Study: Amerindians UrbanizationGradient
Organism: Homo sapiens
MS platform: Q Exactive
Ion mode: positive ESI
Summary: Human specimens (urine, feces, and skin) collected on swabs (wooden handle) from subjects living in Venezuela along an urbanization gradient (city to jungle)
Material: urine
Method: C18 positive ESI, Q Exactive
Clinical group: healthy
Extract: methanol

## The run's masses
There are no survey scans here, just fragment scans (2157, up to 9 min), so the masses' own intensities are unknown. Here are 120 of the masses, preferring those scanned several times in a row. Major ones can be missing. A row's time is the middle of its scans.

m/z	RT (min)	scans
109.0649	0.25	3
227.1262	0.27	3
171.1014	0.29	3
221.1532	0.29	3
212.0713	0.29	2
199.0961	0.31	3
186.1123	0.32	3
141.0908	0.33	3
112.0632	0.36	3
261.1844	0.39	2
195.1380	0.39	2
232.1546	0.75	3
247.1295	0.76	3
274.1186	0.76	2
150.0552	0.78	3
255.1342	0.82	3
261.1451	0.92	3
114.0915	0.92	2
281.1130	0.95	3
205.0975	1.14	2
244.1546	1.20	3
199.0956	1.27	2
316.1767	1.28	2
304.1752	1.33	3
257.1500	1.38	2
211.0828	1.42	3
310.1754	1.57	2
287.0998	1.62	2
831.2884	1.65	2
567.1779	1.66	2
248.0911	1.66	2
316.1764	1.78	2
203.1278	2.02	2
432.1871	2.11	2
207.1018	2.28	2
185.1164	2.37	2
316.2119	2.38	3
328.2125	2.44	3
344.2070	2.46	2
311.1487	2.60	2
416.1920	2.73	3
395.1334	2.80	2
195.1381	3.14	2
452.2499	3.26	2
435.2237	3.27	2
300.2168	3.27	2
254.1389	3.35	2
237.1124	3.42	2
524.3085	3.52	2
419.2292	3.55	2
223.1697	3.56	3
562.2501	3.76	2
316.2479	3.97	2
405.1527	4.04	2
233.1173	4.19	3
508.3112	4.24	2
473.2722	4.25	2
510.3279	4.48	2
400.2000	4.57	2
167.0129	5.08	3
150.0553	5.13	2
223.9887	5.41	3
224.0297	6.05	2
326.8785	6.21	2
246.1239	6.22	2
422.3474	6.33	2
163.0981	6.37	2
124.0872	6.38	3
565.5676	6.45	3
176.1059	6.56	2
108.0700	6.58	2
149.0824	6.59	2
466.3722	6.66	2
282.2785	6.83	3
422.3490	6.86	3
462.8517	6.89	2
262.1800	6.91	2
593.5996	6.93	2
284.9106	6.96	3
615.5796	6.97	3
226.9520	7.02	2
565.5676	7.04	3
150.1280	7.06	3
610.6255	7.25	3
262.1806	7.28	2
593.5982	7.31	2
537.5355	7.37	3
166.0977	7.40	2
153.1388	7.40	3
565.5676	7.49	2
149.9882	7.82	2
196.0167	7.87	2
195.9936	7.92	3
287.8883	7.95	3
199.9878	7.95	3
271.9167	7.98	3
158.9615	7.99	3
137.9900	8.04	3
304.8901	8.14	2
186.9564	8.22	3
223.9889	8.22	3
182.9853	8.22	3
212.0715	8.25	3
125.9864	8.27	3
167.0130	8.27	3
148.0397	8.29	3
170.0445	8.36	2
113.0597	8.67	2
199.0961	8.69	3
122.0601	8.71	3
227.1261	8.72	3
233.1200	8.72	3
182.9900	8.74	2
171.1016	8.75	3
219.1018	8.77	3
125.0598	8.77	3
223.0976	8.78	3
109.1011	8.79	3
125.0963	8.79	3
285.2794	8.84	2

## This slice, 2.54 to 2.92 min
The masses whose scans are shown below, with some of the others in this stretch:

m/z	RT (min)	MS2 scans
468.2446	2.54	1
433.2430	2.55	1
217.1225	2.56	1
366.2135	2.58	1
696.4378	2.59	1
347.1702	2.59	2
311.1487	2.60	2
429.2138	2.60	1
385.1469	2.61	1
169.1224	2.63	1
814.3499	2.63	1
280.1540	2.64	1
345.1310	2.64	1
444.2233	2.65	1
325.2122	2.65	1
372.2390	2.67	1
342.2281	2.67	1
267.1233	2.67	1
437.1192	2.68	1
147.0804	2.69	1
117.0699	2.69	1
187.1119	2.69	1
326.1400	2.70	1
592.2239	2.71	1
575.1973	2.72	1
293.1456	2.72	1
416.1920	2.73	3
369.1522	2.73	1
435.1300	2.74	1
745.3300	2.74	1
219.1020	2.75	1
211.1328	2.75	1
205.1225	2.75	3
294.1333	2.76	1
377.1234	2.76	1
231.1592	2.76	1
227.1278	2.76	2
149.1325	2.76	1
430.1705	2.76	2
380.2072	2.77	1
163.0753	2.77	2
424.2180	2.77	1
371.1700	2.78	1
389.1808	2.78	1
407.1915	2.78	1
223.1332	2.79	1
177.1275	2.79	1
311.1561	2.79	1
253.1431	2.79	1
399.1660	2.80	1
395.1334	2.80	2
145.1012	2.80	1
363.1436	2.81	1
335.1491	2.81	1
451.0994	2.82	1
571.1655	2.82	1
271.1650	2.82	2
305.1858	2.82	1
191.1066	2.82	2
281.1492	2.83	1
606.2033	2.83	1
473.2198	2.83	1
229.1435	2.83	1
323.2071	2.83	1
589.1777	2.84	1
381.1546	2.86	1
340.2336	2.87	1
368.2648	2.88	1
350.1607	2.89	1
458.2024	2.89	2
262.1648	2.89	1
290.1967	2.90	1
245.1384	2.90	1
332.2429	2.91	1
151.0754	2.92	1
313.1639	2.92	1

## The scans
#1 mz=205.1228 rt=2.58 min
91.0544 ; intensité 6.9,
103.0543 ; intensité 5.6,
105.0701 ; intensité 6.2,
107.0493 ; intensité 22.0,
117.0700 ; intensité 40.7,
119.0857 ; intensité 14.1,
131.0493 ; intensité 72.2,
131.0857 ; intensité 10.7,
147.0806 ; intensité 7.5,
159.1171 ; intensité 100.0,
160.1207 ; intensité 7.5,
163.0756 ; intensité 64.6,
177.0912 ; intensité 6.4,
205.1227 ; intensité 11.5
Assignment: The ion is C13H17O2+. Confidence 0.99.
Annotated peaks:
- 91.0544 C7H7+
- 103.0543 C8H7+
- 105.0701 C8H9+
- 107.0493 C7H7O+
- 117.0700 C9H9+
- 119.0857 C9H11+
- 131.0493 C9H7O+
- 131.0857 C10H11+
- 147.0806 C10H11O+
- 159.1171 C12H15+
- 163.0756 C10H11O2+
- 177.0912 C11H13O2+
- 205.1227 C13H17O2+ precursor

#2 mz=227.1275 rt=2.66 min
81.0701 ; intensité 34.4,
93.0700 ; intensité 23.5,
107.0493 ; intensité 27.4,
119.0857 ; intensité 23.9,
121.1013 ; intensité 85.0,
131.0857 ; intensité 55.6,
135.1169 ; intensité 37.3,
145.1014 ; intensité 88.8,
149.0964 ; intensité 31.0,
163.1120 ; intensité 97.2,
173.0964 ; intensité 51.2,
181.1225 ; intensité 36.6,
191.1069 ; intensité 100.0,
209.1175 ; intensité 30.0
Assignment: The ion is C12H19O4+. Confidence 1.00.
Annotated peaks:
- 81.0701 C6H9+
- 93.0700 C7H9+
- 107.0493 C7H7O+
- 119.0857 C9H11+
- 121.1013 C9H13+
- 131.0857 C10H11+
- 135.1169 C10H15+
- 145.1014 C11H13+
- 149.0964 C10H13O+
- 163.1120 C11H15O+
- 173.0964 C12H13O+
- 181.1225 C11H17O2+
- 191.1069 C12H15O2+
- 209.1175 C12H17O3+

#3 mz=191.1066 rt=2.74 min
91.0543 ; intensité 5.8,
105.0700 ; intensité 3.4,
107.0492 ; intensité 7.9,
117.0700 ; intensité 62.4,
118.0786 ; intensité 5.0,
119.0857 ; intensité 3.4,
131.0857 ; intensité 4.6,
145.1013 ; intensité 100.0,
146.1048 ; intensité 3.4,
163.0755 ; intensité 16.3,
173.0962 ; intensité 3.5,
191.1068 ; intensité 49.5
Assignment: The ion is C12H15O2+. May be an in-source fragment. Confidence 1.00.
Annotated peaks:
- 91.0543 C7H7+
- 107.0492 C7H7O+
- 117.0700 C9H9+
- 131.0857 C10H11+
- 145.1013 C11H13+
- 163.0755 C10H11O2+
- 191.1068 C12H15O2+ precursor

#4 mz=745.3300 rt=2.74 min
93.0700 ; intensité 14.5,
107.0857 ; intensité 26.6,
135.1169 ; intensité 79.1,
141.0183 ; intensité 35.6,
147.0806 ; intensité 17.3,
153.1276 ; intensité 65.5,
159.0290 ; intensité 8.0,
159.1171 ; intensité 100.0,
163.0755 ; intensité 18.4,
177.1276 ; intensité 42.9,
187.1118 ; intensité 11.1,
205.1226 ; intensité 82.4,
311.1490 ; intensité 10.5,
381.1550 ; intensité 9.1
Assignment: Ranked ion formulas (unconfirmed): C35H53O17+ 0.58. The first would be C35H52O17 as [M+H]+. Under C35H53O17+: assigned product ions: 381.1550 C19H25O8+, 311.1490 C16H23O6+, 205.1226 C13H17O2+, 187.1118 C13H15O+, 177.1276 C12H17O+, 163.0755 C10H11O2+, 159.1171 C12H15+, 159.0290 C6H7O5+, 153.1276 C10H17O+, 147.0806 C10H11O+, 141.0183 C6H5O4+, 135.1169 C10H15+, 107.0857 C8H11+, 93.0700 C7H9+.

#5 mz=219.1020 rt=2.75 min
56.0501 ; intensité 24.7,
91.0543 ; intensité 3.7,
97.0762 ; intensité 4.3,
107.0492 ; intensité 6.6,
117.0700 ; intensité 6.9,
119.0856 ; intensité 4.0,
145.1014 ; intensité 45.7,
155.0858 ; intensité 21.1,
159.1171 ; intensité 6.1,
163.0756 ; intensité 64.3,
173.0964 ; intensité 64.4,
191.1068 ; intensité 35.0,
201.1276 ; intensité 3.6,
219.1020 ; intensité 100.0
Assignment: The ion is C13H15O3+. Confidence 1.00. Class: Phenylpropanoic acids.
Annotated peaks:
- 91.0543 C7H7+
- 107.0492 C7H7O+
- 117.0700 C9H9+
- 119.0856 C9H11+
- 145.1014 C11H13+
- 155.0858 C12H11+
- 163.0756 C10H11O2+
- 173.0964 C12H13O+
- 191.1068 C12H15O2+
- 219.1020 C13H15O3+ precursor

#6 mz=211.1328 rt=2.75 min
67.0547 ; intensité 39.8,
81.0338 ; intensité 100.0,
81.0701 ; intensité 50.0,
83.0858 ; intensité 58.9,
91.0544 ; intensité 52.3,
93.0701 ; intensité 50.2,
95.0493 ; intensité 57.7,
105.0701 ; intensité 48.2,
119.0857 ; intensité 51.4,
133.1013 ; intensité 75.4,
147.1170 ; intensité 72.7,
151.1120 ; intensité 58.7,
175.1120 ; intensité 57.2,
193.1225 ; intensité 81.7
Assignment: The ion is C12H19O3+. Confidence 1.00.
Annotated peaks:
- 67.0547 C5H7+
- 81.0338 C5H5O+
- 81.0701 C6H9+
- 83.0858 C6H11+
- 91.0544 C7H7+
- 93.0701 C7H9+
- 95.0493 C6H7O+
- 105.0701 C8H9+
- 119.0857 C9H11+
- 133.1013 C10H13+
- 147.1170 C11H15+
- 151.1120 C10H15O+
- 175.1120 C12H15O+
- 193.1225 C12H17O2+

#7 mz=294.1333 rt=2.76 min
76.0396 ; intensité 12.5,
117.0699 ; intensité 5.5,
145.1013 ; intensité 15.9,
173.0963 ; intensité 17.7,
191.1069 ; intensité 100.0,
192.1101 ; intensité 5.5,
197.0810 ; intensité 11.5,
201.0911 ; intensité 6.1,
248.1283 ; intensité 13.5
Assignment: Ion C15H20NO5+, likely [M+H]+ of C15H19NO5; structure open. Confidence 0.99. Class: Carboxylic acids and derivatives.
Structure candidates for C15H19NO5 [M+H]+, most likely first:
- CC(Cc1ccc(C(C)C(=O)NCC(=O)O)cc1)C(=O)O (in silico) 0.11
- not listed 0.89
Annotated peaks:
- 76.0396 C2H6NO2+
- 117.0699 C9H9+
- 145.1013 C11H13+
- 173.0963 C12H13O+
- 191.1069 C12H15O2+
- 197.0810 C10H13O4+
- 201.0911 C13H13O2+
- 248.1283 C14H18NO3+

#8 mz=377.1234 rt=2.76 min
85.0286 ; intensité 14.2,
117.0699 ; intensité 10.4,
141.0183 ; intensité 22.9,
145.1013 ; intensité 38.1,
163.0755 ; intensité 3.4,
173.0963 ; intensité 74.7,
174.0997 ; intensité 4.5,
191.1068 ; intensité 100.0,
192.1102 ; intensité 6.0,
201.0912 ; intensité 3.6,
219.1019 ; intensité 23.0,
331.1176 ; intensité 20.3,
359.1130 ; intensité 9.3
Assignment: Ion formula probably C19H21O8+. Confidence 0.80.
Annotated peaks:
- 85.0286 C4H5O2+
- 117.0699 C9H9+
- 141.0183 C6H5O4+
- 145.1013 C11H13+
- 173.0963 C12H13O+
- 191.1068 C12H15O2+
- 219.1019 C13H15O3+
- 331.1176 C18H19O6+
- 359.1130 C19H19O7+

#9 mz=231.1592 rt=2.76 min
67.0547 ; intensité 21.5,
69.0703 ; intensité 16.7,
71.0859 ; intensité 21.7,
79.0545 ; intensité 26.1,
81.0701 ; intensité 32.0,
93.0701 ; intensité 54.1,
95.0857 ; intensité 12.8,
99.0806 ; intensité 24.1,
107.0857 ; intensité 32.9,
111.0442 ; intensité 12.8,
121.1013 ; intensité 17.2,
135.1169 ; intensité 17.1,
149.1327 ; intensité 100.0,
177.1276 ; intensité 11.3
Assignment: The ion is C12H23O4+. Confidence 1.00. Class: Fatty Acyls.
Annotated peaks:
- 67.0547 C5H7+
- 69.0703 C5H9+
- 71.0859 C5H11+
- 79.0545 C6H7+
- 81.0701 C6H9+
- 93.0701 C7H9+
- 95.0857 C7H11+
- 99.0806 C6H11O+
- 107.0857 C8H11+
- 111.0442 C6H7O2+
- 121.1013 C9H13+
- 135.1169 C10H15+
- 149.1327 C11H17+
- 177.1276 C12H17O+

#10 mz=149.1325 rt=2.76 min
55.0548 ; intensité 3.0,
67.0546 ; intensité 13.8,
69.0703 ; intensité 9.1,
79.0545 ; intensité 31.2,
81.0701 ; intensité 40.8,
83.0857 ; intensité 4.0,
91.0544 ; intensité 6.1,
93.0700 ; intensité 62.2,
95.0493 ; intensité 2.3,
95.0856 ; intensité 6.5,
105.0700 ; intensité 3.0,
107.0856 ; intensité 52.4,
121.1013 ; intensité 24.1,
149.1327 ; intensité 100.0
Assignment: The ion is C11H17+. Confidence 1.00.
Annotated peaks:
- 55.0548 C4H7+
- 67.0546 C5H7+
- 69.0703 C5H9+
- 79.0545 C6H7+
- 81.0701 C6H9+
- 83.0857 C6H11+
- 91.0544 C7H7+
- 93.0700 C7H9+
- 95.0856 C7H11+
- 105.0700 C8H9+
- 107.0856 C8H11+
- 121.1013 C9H13+
- 149.1327 C11H17+ precursor

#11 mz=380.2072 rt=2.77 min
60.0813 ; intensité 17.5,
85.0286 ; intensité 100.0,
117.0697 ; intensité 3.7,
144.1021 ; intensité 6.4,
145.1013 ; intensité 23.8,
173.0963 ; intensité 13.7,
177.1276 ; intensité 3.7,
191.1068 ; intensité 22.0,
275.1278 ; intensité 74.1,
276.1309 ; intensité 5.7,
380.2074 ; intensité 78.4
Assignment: Ion C20H30NO6+, likely [M+H]+ of C20H29NO6; structure open. Confidence 0.97. Class: Fatty Acyls.
Structure candidates for C20H29NO6 [M+H]+, most likely first:
- CC(Cc1ccc(C(C)C(=O)O)cc1)C(=O)OC(CC(=O)[O-])C[N+](C)(C)C (in silico) 0.12
- CC(Cc1ccc(C(C)C(=O)OC(CC(=O)[O-])C[N+](C)(C)C)cc1)C(=O)O (in silico) 0.06
- not listed 0.82
Annotated peaks:
- 60.0813 C3H10N+
- 85.0286 C4H5O2+
- 144.1021 C7H14NO2+
- 145.1013 C11H13+
- 173.0963 C12H13O+
- 191.1068 C12H15O2+
- 275.1278 C16H19O4+
- 380.2074 C20H30NO6+ precursor

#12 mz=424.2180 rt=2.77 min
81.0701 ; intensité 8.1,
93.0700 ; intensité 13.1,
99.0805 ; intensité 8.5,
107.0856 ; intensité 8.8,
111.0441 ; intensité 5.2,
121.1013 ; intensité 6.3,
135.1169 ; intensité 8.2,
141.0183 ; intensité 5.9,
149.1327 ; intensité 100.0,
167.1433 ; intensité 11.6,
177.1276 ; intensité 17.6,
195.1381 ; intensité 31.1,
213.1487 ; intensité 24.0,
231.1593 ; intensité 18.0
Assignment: Ion C18H34NO10+, likely [M+NH4]+ of C18H30O10; structure open. Confidence 1.00.
Annotated peaks:
- 81.0701 C6H9+
- 93.0700 C7H9+
- 99.0805 C6H11O+
- 107.0856 C8H11+
- 111.0441 C6H7O2+
- 121.1013 C9H13+
- 135.1169 C10H15+
- 141.0183 C6H5O4+
- 149.1327 C11H17+
- 167.1433 C11H19O+
- 177.1276 C12H17O+
- 195.1381 C12H19O2+
- 213.1487 C12H21O3+
- 231.1593 C12H23O4+

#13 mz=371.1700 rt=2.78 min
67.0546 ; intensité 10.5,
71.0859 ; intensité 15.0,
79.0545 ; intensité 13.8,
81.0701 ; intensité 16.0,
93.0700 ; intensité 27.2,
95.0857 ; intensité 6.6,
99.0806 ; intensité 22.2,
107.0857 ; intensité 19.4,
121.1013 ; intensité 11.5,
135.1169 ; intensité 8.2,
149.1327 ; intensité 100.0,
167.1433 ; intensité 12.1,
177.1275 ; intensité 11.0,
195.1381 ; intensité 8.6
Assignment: Elutes with scan 12, and together they fit one molecule, C18H30O10, as [M+NH4]+ there and [M+H-2H2O]+ here. That would make the ion C18H27O8+.
Annotated peaks:
- 67.0546 C5H7+
- 71.0859 C5H11+
- 79.0545 C6H7+
- 81.0701 C6H9+
- 93.0700 C7H9+
- 95.0857 C7H11+
- 99.0806 C6H11O+
- 107.0857 C8H11+
- 121.1013 C9H13+
- 135.1169 C10H15+
- 149.1327 C11H17+
- 167.1433 C11H19O+
- 177.1275 C12H17O+
- 195.1381 C12H19O2+

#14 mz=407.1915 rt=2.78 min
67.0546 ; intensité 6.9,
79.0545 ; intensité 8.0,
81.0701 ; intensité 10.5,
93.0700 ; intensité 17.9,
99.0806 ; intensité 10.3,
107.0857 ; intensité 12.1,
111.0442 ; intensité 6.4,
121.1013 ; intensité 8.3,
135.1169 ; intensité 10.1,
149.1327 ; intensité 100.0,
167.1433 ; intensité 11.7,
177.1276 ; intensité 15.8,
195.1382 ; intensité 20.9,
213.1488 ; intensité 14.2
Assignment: Elutes with scan 12, and the two masses fit one molecule, C18H30O10, as [M+NH4]+ there and [M+H]+ here. The ion is then C18H31O10+.
Annotated peaks:
- 67.0546 C5H7+
- 79.0545 C6H7+
- 81.0701 C6H9+
- 93.0700 C7H9+
- 99.0806 C6H11O+
- 107.0857 C8H11+
- 111.0442 C6H7O2+
- 121.1013 C9H13+
- 135.1169 C10H15+
- 149.1327 C11H17+
- 167.1433 C11H19O+
- 177.1276 C12H17O+
- 195.1382 C12H19O2+
- 213.1488 C12H21O3+

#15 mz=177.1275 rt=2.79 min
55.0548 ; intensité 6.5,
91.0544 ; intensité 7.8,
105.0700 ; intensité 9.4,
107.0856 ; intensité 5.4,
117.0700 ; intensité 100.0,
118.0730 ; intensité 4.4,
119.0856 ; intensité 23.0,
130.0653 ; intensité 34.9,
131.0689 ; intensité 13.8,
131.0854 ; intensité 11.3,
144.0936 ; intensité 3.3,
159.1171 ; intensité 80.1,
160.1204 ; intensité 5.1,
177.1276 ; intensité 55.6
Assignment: The ion is C12H17O+. Confidence 1.00.
Annotated peaks:
- 55.0548 C4H7+
- 91.0544 C7H7+
- 105.0700 C8H9+
- 107.0856 C8H11+
- 117.0700 C9H9+
- 119.0856 C9H11+
- 131.0854 C10H11+
- 159.1171 C12H15+
- 177.1276 C12H17O+ precursor

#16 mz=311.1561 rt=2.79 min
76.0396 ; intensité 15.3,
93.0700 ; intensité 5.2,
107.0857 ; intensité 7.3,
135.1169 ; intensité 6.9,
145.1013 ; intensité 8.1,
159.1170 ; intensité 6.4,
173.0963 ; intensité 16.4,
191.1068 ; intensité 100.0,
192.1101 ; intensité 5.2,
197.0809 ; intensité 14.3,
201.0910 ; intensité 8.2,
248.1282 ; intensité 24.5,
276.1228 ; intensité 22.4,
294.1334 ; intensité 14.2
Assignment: Fragments with one fitting formula: 159.1170 C12H15+, 145.1013 C11H13+, 107.0857 C8H11+, 93.0700 C7H9+, 76.0396 C2H6NO2+.

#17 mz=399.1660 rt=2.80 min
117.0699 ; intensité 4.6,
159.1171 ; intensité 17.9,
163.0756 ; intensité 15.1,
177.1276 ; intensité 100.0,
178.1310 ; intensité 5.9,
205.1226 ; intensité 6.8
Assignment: Ion C19H27O9+, likely [M+H]+ of C19H26O9; structure open. Confidence 0.98.
Annotated peaks:
- 117.0699 C9H9+
- 159.1171 C12H15+
- 163.0756 C10H11O2+
- 177.1276 C12H17O+
- 205.1226 C13H17O2+

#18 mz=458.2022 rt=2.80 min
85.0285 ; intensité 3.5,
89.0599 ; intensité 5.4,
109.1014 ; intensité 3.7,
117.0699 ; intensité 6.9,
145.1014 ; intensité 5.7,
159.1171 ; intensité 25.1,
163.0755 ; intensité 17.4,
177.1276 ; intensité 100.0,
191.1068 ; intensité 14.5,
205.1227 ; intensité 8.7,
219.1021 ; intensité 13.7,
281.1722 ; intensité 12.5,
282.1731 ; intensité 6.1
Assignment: Ion formula probably C21H32NO10+. Confidence 0.82.
Annotated peaks:
- 89.0599 C4H9O2+
- 117.0699 C9H9+
- 145.1014 C11H13+
- 159.1171 C12H15+
- 163.0755 C10H11O2+
- 177.1276 C12H17O+
- 191.1068 C12H15O2+
- 205.1227 C13H17O2+
- 219.1021 C13H15O3+

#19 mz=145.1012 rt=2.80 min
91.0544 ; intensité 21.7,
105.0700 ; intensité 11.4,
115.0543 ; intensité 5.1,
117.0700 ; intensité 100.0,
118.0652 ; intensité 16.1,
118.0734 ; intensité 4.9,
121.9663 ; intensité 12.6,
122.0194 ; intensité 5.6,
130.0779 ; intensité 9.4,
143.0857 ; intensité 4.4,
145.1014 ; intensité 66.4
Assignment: The ion is C11H13+. May be an in-source fragment. Confidence 1.00.
Annotated peaks:
- 91.0544 C7H7+
- 105.0700 C8H9+
- 115.0543 C9H7+
- 117.0700 C9H9+
- 145.1014 C11H13+ precursor

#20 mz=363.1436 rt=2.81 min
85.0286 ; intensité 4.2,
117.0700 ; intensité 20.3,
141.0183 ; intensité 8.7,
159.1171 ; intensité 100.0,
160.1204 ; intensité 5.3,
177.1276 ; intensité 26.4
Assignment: Comes out with scan 17, and together they fit one molecule, C19H26O9, as [M+H]+ there and [M+H-2H2O]+ here. The ion is then C19H23O7+.
Annotated peaks:
- 85.0286 C4H5O2+
- 117.0700 C9H9+
- 141.0183 C6H5O4+
- 159.1171 C12H15+
- 177.1276 C12H17O+

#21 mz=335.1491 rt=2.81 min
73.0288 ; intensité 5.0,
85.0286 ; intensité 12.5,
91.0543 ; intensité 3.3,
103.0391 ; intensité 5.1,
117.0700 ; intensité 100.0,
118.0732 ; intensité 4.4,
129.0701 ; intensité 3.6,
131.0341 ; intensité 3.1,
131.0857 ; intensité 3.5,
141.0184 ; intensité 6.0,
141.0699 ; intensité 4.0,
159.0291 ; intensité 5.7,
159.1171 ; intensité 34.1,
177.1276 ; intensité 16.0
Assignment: Ion formula probably C18H23O6+. Confidence 0.51.
Annotated peaks:
- 73.0288 C3H5O2+
- 85.0286 C4H5O2+
- 103.0391 C4H7O3+
- 117.0700 C9H9+
- 141.0184 C6H5O4+
- 141.0699 C11H9+
- 159.0291 C6H7O5+
- 159.1171 C12H15+
- 177.1276 C12H17O+

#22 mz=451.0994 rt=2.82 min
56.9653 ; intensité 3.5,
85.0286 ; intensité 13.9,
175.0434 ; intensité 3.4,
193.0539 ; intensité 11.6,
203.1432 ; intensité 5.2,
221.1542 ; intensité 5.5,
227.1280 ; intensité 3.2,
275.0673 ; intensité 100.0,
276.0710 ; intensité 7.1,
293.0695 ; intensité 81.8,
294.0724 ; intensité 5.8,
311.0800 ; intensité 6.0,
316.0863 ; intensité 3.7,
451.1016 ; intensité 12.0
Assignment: Ion C19H24KO10+, likely [M+K]+ of C19H24O10; structure open. Another ion of the same compound would help confirm this. Confidence 0.79.
Annotated peaks:
- 85.0286 C4H5O2+
- 203.1432 C14H19O+
- 221.1542 C14H21O2+
- 275.0673 C13H16KO4+
- 451.1016 C19H24KO10+ precursor

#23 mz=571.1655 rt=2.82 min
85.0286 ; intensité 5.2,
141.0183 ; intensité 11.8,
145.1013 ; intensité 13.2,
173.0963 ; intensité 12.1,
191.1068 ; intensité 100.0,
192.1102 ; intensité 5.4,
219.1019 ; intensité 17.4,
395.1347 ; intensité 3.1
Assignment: Ion formula probably C25H31O15+. Confidence 0.81.
Annotated peaks:
- 85.0286 C4H5O2+
- 141.0183 C6H5O4+
- 145.1013 C11H13+
- 173.0963 C12H13O+
- 191.1068 C12H15O2+
- 219.1019 C13H15O3+

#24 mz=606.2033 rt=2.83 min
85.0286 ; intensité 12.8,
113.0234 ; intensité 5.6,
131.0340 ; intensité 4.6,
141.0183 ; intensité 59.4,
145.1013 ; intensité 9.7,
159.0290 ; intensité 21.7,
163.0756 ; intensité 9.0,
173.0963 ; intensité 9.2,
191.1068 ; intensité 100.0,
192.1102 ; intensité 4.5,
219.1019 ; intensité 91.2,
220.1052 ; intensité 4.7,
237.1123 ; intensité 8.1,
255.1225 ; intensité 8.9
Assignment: Ion C25H36NO16+, likely [M+NH4]+ of C25H32O16; structure open. Confidence 1.00.
Annotated peaks:
- 85.0286 C4H5O2+
- 113.0234 C5H5O3+
- 131.0340 C5H7O4+
- 141.0183 C6H5O4+
- 145.1013 C11H13+
- 159.0290 C6H7O5+
- 163.0756 C10H11O2+
- 173.0963 C12H13O+
- 191.1068 C12H15O2+
- 219.1019 C13H15O3+
- 237.1123 C13H17O4+
- 255.1225 C13H19O5+

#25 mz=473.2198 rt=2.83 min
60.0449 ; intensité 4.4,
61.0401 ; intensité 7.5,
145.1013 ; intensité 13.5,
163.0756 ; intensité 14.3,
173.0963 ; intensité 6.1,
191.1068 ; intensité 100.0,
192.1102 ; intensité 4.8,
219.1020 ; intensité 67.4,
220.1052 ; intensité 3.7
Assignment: The ion is C26H33O8+. Confidence 0.98. Class: Phenylpropanoic acids.
Annotated peaks:
- 145.1013 C11H13+
- 163.0756 C10H11O2+
- 173.0963 C12H13O+
- 191.1068 C12H15O2+
- 219.1020 C13H15O3+

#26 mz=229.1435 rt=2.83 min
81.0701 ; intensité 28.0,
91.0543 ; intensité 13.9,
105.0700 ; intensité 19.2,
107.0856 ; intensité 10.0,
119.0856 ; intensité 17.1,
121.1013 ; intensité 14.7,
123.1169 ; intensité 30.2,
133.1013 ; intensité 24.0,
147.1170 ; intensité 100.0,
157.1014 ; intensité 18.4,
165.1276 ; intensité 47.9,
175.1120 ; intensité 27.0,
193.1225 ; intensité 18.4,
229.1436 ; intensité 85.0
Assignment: C12H20O4, [M+H]+: FA 12:2;O2 or an isomer (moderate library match). Class: fatty acid.
Annotated peaks:
- 81.0701 C6H9+
- 91.0543 C7H7+
- 105.0700 C8H9+
- 107.0856 C8H11+
- 119.0856 C9H11+
- 121.1013 C9H13+
- 123.1169 C9H15+
- 133.1013 C10H13+
- 147.1170 C11H15+
- 157.1014 C12H13+
- 165.1276 C11H17O+
- 175.1120 C12H15O+
- 193.1225 C12H17O2+
- 229.1436 C12H21O4+ precursor

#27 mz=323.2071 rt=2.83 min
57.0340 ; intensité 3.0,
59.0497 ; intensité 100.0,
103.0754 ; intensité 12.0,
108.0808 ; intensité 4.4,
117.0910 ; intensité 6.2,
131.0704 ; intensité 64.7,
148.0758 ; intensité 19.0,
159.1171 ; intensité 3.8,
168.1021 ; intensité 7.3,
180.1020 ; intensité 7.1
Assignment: Ion C15H31O7+, likely [M+H]+ of C15H30O7; structure open. Confidence 0.97. Class: Organooxygen compounds.
Structure candidates for C15H30O7 [M+H]+, most likely first:
- CC(O)COC(C)COC(C)COC(C)COC(C)C(=O)O (in silico) 0.16
- CC(O)COC(C)COC(C)COC(C)COCCC(=O)O 0.03
- not listed 0.81
Annotated peaks:
- 59.0497 C3H7O+
- 103.0754 C5H11O2+
- 117.0910 C6H13O2+
- 131.0704 C6H11O3+

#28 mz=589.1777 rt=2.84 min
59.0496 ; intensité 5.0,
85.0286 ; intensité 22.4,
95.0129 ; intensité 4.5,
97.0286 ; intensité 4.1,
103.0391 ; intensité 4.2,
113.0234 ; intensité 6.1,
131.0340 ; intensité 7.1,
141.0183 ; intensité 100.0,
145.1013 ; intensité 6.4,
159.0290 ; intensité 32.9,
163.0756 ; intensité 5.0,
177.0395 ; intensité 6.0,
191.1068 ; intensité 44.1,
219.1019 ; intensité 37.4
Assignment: Elutes with scan 24, and the two masses fit one molecule, C25H32O16, as [M+NH4]+ there and [M+H]+ here. So this ion is probably C25H33O16+.
Annotated peaks:
- 59.0496 C3H7O+
- 85.0286 C4H5O2+
- 95.0129 C5H3O2+
- 97.0286 C5H5O2+
- 103.0391 C4H7O3+
- 113.0234 C5H5O3+
- 131.0340 C5H7O4+
- 141.0183 C6H5O4+
- 145.1013 C11H13+
- 159.0290 C6H7O5+
- 163.0756 C10H11O2+
- 177.0395 C6H9O6+
- 191.1068 C12H15O2+
- 219.1019 C13H15O3+

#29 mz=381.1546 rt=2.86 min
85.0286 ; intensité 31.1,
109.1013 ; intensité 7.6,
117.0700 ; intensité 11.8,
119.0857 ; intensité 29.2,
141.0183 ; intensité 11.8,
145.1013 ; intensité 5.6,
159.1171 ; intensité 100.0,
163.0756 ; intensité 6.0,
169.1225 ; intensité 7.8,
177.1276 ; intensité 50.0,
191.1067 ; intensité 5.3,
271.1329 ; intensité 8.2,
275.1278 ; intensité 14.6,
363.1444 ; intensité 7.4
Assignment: The ion is C19H25O8+. Confidence 0.99.
Annotated peaks:
- 85.0286 C4H5O2+
- 109.1013 C8H13+
- 117.0700 C9H9+
- 119.0857 C9H11+
- 141.0183 C6H5O4+
- 145.1013 C11H13+
- 159.1171 C12H15+
- 163.0756 C10H11O2+
- 169.1225 C10H17O2+
- 177.1276 C12H17O+
- 191.1067 C12H15O2+
- 271.1329 C17H19O3+
- 275.1278 C16H19O4+
- 363.1444 C19H23O7+

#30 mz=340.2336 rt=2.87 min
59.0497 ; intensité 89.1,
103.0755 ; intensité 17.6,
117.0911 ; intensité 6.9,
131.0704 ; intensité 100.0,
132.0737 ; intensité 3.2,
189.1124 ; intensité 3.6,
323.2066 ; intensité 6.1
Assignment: Elutes with scan 27, and together they fit one molecule, C15H30O7, as [M+H]+ there and [M+NH4]+ here. So this ion is probably C15H34NO7+.
Structure candidates for C15H30O7 [M+NH4]+, most likely first:
- CC(O)COC(C)COC(C)COC(C)COC(C)C(=O)O (in silico) 0.17
- not listed 0.83
Annotated peaks:
- 59.0497 C3H7O+
- 103.0755 C5H11O2+
- 117.0911 C6H13O2+
- 131.0704 C6H11O3+
- 323.2066 C15H31O7+

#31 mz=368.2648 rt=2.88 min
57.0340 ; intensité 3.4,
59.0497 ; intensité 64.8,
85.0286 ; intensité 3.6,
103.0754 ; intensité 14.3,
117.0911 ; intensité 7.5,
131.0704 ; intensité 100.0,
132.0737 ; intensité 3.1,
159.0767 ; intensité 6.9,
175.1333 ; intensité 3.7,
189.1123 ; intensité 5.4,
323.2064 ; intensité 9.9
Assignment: Ranked ion formulas (unconfirmed): C17H38NO7+ 0.53. The first would be C17H34O7 as [M+NH4]+. Under C17H38NO7+: assigned product ions: 323.2064 C15H31O7+, 189.1123 C9H17O4+, 131.0704 C6H11O3+, 117.0911 C6H13O2+, 103.0754 C5H11O2+, 59.0497 C3H7O+.

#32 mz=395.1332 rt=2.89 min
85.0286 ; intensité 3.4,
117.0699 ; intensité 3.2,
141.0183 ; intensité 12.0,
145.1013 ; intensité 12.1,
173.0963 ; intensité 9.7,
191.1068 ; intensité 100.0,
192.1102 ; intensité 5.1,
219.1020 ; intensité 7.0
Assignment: The ion is C19H23O9+. Confidence 0.92.
Annotated peaks:
- 141.0183 C6H5O4+
- 145.1013 C11H13+
- 173.0963 C12H13O+
- 191.1068 C12H15O2+
- 219.1020 C13H15O3+

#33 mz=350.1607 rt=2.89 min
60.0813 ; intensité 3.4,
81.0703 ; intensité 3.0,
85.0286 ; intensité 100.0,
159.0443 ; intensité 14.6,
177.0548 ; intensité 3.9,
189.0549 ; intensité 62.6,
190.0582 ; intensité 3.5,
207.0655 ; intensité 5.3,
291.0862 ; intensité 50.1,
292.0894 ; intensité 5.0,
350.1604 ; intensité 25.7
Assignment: The ion is C18H24NO6+. Confidence 0.92.
Annotated peaks:
- 85.0286 C4H5O2+
- 159.0443 C10H7O2+
- 189.0549 C11H9O3+
- 207.0655 C11H11O4+
- 291.0862 C15H15O6+
- 350.1604 C18H24NO6+ precursor

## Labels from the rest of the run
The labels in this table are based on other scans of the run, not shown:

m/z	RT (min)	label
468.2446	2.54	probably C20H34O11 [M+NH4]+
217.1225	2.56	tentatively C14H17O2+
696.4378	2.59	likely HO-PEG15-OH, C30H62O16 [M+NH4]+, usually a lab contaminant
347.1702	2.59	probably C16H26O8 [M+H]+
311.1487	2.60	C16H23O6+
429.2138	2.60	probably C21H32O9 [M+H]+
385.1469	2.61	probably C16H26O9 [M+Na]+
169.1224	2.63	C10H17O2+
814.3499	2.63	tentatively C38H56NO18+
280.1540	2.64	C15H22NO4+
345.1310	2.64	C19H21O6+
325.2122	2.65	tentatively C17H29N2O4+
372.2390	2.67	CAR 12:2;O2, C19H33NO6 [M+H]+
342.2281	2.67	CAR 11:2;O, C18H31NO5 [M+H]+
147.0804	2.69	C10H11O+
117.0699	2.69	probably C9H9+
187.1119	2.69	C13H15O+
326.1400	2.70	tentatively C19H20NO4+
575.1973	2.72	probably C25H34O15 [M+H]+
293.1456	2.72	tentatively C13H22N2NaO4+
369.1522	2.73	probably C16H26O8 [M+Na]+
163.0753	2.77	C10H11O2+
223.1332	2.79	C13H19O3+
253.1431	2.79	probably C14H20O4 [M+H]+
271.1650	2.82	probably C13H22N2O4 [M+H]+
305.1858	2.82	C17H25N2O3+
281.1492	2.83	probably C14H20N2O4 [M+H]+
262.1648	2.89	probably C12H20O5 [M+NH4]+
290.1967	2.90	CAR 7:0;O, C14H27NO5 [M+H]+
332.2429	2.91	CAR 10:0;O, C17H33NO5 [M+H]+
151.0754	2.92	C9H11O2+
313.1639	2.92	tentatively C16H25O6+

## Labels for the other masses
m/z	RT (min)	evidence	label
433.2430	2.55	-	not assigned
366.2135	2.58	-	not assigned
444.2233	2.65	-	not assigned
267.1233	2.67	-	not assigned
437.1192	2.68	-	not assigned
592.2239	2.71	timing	probably [M+NH4]+ of the molecule that gives 575.1973 (C25H34O15)
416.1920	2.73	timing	probably [M+NH4]+ of the molecule that gives 399.1660 (C19H26O9)
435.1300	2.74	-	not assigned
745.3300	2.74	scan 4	not assigned
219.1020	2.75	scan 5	C13H15O3+
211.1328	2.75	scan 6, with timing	probably [M+H-H2O]+ of the molecule that gives 229.1435 (tentatively FA 12:2;O2 or an isomer)
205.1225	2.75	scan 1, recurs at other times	C13H17O2+ (perhaps background, or a peak's tail)
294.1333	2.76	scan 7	probably C15H19NO5 [M+H]+
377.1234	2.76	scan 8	tentatively C19H21O8+
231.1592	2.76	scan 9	C12H23O4+
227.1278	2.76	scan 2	C12H19O4+
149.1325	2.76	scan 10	C11H17+
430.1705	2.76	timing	probably [M+NH4]+ of the molecule that gives 451.0994 (C19H24O10)
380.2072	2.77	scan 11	probably C20H29NO6 [M+H]+
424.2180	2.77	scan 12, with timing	probably [M+NH4]+ of the molecule that gives 407.1915 (C18H30O10)
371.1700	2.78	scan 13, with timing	probably [M+H-2H2O]+ of the molecule that gives 407.1915 (C18H30O10)
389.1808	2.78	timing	probably [M+H-H2O]+ of the molecule that gives 407.1915 (C18H30O10)
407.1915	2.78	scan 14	probably C18H30O10 [M+H]+
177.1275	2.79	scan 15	C12H17O+
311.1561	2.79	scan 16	not assigned
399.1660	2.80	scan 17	probably C19H26O9 [M+H]+
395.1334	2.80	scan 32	C19H23O9+
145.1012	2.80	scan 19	C11H13+
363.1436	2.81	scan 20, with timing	probably [M+H-2H2O]+ of the molecule that gives 399.1660 (C19H26O9)
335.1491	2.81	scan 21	tentatively C18H23O6+
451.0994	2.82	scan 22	probably C19H24O10 [M+K]+
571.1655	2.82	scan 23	tentatively C25H31O15+
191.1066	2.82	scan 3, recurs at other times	C12H15O2+ (perhaps background, or a peak's tail)
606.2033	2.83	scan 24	probably C25H32O16 [M+NH4]+
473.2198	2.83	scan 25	C26H33O8+
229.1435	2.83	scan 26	tentatively FA 12:2;O2 or an isomer, C12H20O4 [M+H]+
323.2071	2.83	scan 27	probably C15H30O7 [M+H]+
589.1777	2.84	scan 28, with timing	probably [M+H]+ of the molecule that gives 606.2033 (C25H32O16)
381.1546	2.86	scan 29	C19H25O8+
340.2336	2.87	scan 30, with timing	probably [M+NH4]+ of the molecule that gives 323.2071 (C15H30O7)
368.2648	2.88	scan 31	not assigned
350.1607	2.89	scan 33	C18H24NO6+
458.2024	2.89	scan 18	tentatively C21H32NO10+
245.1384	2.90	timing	probably [M+H]+ of the molecule that gives 262.1648 (C12H20O5)

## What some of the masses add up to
- At 2.72 min, 2 masses probably come from one molecule, C25H34O15: 575.1973 [M+H]+ and 592.2239 [M+NH4]+.
- At 2.78 min, 4 masses probably come from one molecule, C18H30O10: 407.1915 [M+H]+, 424.2180 [M+NH4]+, 389.1808 [M+H-H2O]+ and 371.1700 [M+H-2H2O]+.
- At 2.80 min, 3 masses probably come from one molecule, C19H26O9: 399.1660 [M+H]+, 416.1920 [M+NH4]+ and 363.1436 [M+H-2H2O]+.
- At 2.82 min, 2 masses probably come from one molecule, C19H24O10: 451.0994 [M+K]+ and 430.1705 [M+NH4]+.
- At 2.83 min, 2 masses probably come from one molecule, C25H32O16: 606.2033 [M+NH4]+ and 589.1777 [M+H]+.
- At 2.83 min, 2 masses probably come from one molecule, tentatively FA 12:2;O2 or an isomer (C12H20O4): 229.1435 [M+H]+ and 211.1328 [M+H-H2O]+.
- At 2.83 min, 2 masses probably come from one molecule, C15H30O7: 323.2071 [M+H]+ and 340.2336 [M+NH4]+.
- At 2.89 min, 2 masses probably come from one molecule, C12H20O5: 262.1648 [M+NH4]+ and 245.1384 [M+H]+.